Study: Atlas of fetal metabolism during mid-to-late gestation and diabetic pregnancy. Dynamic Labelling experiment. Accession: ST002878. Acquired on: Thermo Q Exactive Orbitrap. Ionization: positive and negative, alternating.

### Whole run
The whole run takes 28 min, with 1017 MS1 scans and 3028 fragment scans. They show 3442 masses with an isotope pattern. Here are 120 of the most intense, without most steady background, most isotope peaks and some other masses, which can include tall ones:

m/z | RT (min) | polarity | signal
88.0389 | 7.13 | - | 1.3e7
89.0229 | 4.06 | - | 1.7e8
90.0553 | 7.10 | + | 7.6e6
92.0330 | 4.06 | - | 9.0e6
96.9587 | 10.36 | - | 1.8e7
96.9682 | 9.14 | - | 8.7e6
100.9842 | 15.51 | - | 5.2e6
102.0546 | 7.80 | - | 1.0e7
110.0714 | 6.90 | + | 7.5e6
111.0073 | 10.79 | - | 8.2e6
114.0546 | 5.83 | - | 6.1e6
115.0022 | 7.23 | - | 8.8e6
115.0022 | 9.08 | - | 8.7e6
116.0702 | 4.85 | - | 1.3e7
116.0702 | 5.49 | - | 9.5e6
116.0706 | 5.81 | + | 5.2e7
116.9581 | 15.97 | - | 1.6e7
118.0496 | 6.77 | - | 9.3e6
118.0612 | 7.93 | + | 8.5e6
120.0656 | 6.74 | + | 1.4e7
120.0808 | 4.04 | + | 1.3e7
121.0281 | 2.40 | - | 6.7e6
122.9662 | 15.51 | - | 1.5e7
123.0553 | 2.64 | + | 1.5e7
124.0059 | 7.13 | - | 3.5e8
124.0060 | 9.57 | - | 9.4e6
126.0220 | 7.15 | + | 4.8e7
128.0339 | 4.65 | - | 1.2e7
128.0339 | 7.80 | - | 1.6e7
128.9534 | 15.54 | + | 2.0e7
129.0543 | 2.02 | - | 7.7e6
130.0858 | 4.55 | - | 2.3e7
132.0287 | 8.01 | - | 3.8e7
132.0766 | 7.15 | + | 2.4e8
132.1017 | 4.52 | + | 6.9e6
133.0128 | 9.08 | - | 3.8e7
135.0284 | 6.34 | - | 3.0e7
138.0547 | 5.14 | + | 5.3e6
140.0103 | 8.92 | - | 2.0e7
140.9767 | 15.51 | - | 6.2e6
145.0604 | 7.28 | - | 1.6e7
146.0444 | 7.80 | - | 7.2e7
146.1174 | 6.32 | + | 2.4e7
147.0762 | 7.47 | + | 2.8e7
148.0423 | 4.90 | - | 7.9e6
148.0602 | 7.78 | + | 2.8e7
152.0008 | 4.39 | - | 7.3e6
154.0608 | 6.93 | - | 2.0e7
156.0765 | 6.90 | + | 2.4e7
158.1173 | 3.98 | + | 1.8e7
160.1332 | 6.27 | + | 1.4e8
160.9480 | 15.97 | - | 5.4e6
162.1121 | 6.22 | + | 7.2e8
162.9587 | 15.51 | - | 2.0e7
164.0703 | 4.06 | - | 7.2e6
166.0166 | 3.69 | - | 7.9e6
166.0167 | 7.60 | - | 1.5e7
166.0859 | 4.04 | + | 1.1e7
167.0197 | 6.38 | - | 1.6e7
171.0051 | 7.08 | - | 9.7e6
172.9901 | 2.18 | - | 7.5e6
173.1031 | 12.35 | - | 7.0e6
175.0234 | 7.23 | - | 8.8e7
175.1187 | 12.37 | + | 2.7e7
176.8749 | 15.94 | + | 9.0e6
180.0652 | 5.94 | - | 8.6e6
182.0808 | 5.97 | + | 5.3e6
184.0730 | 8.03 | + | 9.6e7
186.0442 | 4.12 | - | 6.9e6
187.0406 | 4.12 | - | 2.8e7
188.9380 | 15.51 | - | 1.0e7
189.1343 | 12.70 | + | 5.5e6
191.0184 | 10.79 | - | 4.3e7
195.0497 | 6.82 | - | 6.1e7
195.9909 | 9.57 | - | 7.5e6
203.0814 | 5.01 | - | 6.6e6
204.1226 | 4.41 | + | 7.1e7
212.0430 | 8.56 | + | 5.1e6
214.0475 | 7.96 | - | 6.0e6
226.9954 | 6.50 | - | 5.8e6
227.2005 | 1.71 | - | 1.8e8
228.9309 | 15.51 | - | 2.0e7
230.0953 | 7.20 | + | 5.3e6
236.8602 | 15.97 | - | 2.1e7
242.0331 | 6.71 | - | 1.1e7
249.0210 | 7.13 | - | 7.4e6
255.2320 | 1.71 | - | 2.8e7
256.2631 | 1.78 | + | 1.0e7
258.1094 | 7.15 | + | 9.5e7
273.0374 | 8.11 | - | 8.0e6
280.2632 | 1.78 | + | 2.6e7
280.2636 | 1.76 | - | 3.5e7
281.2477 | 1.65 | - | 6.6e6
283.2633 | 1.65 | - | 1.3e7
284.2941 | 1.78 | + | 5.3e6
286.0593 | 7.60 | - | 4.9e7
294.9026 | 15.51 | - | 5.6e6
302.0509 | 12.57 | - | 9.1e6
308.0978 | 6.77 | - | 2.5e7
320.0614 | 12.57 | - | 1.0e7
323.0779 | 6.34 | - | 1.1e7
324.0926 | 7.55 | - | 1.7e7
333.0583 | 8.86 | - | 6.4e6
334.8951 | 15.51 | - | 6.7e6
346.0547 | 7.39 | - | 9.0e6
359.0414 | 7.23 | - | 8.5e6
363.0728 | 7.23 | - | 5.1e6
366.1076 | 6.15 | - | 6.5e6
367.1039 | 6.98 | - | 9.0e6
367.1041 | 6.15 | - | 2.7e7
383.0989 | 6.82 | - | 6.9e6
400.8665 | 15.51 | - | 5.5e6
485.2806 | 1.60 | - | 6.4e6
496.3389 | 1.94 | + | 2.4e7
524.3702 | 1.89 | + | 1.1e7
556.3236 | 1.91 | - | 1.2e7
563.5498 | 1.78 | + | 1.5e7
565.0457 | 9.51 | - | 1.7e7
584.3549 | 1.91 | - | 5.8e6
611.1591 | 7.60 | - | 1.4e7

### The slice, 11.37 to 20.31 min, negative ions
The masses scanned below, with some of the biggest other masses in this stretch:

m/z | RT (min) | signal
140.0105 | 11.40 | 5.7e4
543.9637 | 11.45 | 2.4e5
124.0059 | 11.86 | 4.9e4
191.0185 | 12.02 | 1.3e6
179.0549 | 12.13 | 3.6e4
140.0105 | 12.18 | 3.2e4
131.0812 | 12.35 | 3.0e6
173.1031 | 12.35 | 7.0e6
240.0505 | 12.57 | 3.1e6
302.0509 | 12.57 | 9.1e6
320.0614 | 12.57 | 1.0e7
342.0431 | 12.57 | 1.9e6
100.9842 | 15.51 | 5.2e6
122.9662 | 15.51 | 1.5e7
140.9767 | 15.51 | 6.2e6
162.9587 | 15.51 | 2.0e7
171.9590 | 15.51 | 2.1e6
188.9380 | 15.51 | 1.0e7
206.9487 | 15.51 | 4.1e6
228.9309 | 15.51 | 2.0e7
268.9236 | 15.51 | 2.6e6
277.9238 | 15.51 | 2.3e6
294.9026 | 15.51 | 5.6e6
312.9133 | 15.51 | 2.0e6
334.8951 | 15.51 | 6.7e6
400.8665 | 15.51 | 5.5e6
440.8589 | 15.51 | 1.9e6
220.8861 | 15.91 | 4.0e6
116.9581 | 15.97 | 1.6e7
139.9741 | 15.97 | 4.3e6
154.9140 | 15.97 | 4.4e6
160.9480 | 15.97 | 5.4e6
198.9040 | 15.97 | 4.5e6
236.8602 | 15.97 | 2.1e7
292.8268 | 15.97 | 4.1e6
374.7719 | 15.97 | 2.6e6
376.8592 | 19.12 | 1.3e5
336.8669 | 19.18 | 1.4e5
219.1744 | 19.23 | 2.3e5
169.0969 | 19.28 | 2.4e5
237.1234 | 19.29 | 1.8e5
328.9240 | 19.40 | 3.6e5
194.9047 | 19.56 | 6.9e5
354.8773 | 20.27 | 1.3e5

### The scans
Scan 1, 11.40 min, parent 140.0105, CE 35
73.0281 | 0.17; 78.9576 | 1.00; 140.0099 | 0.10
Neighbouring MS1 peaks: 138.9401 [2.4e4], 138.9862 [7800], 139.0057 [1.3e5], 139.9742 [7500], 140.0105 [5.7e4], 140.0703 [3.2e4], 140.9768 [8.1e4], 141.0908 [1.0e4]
Reads as inorganic or metal-containing ion.

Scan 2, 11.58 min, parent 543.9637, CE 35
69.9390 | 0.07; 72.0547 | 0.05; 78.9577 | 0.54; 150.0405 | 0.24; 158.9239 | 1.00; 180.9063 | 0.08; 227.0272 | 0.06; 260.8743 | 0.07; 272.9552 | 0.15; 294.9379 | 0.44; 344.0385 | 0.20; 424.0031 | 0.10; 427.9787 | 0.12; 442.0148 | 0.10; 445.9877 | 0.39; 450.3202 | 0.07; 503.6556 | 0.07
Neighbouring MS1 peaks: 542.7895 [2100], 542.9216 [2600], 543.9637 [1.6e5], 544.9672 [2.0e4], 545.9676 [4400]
Reads as inorganic or metal-containing ion.

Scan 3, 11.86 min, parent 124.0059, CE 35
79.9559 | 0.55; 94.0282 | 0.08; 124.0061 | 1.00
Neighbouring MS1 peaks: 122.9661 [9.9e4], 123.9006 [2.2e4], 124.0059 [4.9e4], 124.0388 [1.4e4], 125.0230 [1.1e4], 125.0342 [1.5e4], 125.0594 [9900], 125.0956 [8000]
Composition C2H6NO3S-; not identified further.

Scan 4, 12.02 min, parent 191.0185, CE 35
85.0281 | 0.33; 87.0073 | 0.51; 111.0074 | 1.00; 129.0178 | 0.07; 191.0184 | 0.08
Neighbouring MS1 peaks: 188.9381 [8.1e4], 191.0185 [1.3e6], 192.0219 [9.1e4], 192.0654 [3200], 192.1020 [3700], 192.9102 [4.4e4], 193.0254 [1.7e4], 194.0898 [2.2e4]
Best ion formula, uncertain: C6H7O7-. This spectrum alone may not be enough to confirm it.

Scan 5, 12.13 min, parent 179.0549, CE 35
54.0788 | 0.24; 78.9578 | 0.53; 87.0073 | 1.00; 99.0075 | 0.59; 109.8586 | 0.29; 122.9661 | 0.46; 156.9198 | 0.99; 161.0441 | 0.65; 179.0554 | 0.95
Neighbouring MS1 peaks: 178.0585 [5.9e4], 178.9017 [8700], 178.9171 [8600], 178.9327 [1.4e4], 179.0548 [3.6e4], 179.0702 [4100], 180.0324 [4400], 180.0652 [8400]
Best ion formula, uncertain: C6H11O6-. This spectrum alone may not be enough to confirm it. Much of the strong signal is not assigned to this ion. The spectrum may be mixed.

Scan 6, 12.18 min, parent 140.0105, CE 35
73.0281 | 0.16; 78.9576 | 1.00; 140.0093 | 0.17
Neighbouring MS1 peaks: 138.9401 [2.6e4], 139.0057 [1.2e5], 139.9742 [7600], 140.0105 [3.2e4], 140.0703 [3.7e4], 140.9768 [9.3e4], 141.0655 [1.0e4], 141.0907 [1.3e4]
Composition C2H7NO4P-; not identified further. This scan alone may not settle the call. The spectrum may be mixed.

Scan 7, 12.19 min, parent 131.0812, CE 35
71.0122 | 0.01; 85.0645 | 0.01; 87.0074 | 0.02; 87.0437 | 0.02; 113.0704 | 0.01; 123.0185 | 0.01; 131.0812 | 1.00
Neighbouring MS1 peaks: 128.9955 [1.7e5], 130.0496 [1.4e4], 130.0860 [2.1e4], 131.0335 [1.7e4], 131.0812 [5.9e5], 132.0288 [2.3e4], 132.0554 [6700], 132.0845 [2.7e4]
Composition C5H11N2O2-; not identified further. This scan alone may not settle the call.

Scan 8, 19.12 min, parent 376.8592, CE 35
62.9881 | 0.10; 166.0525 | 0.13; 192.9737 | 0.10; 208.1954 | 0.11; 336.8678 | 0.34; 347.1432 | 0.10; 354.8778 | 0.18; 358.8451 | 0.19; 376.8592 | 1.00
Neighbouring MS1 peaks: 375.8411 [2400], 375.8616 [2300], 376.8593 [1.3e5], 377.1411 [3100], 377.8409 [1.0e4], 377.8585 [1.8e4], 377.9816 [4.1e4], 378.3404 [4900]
Reads as inorganic or metal-containing ion.

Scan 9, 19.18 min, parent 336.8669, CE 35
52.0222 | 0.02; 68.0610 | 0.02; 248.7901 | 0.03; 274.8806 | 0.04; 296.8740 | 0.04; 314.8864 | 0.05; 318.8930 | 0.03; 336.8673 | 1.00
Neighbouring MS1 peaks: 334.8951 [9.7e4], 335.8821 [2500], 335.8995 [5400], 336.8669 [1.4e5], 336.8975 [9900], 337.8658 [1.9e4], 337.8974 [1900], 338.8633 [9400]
Reads as inorganic or metal-containing ion.

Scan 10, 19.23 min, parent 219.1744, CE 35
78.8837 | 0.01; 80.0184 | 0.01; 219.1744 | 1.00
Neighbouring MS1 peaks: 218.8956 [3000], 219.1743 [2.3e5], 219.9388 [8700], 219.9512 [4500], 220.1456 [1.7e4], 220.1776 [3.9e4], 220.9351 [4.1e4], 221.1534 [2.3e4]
Best ion formula, uncertain: C15H23O-. This scan alone may not settle the call.

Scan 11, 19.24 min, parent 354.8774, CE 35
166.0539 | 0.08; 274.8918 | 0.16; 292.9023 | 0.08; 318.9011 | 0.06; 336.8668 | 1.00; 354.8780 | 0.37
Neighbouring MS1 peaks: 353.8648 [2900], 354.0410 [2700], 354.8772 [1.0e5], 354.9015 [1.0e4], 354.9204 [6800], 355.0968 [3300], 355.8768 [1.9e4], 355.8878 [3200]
Reads as inorganic or metal-containing ion.

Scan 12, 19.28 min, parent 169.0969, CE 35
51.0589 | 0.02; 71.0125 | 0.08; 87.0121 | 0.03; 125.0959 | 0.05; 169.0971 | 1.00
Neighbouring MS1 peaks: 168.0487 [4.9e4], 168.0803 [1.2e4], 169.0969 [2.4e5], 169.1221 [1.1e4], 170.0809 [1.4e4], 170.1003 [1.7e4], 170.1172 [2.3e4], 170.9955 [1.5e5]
Composition C8H13N2O2-; not identified further. This scan alone may not settle the call.

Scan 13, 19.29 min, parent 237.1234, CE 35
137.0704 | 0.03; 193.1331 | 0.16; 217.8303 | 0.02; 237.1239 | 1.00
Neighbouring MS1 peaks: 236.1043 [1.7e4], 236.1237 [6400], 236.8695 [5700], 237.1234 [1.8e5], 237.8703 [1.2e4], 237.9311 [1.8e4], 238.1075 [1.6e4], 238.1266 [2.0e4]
Best ion formula, uncertain: C12H17N2O3-. This scan alone may not settle the call.

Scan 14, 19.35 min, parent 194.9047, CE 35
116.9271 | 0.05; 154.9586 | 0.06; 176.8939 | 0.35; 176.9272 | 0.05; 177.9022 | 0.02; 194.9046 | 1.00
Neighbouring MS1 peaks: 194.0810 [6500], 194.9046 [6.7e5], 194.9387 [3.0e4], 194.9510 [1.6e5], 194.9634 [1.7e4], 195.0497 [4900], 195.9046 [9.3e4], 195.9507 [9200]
Reads as inorganic or metal-containing ion.

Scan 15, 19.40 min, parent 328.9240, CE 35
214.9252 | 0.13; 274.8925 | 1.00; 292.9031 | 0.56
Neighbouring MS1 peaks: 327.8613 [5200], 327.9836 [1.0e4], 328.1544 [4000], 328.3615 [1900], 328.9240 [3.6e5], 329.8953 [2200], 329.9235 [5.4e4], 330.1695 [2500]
Reads as inorganic or metal-containing ion.

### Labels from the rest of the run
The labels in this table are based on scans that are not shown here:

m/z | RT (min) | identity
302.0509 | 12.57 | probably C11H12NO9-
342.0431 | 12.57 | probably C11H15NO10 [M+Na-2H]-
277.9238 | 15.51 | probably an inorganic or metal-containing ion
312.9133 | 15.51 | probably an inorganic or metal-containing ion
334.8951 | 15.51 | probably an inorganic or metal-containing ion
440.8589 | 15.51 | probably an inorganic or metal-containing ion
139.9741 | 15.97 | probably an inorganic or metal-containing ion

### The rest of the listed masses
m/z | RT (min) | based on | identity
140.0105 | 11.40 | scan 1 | probably an inorganic or metal-containing ion
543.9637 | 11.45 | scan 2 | probably an inorganic or metal-containing ion
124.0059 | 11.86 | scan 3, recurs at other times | probably C2H6NO3S- (perhaps background, or a peak's tail)
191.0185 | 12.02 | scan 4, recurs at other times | tentatively C6H7O7- (perhaps background, or a peak's tail)
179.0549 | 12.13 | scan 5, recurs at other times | tentatively C6H11O6- (the spectrum may be mixed) (perhaps background, or a peak's tail)
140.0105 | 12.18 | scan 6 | probably C2H7NO4P- (the spectrum may be mixed)
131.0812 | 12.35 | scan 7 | probably C5H11N2O2-
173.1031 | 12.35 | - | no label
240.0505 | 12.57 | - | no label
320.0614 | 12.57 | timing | probably [M-H]- of the molecule that gives 342.0431 (C11H15NO10)
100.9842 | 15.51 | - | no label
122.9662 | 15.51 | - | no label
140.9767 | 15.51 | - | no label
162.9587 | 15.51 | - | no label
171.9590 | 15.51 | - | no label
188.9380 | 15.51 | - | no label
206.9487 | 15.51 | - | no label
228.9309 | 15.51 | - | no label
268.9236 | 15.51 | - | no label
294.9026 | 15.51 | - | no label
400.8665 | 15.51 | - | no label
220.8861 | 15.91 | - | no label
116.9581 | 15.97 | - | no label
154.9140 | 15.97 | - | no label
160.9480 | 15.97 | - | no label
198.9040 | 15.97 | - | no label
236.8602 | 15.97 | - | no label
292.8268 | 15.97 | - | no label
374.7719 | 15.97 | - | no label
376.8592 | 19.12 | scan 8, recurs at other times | probably an inorganic or metal-containing ion (perhaps background, or a peak's tail)
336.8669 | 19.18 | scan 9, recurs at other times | probably an inorganic or metal-containing ion (perhaps background, or a peak's tail)
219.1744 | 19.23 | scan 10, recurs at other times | tentatively C15H23O- (perhaps background, or a peak's tail)
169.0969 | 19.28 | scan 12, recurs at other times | probably C8H13N2O2- (perhaps background, or a peak's tail)
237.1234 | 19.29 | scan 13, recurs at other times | tentatively C12H17N2O3- (perhaps background, or a peak's tail)
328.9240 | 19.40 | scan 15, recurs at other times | probably an inorganic or metal-containing ion (perhaps background, or a peak's tail)
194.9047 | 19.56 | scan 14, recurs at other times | probably an inorganic or metal-containing ion (perhaps background, or a peak's tail)
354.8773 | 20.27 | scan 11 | probably an inorganic or metal-containing ion

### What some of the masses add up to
- At 12.57 min, 2 masses probably come from one molecule, C11H15NO10: 342.0431 [M+Na-2H]- and 320.0614 [M-H]-.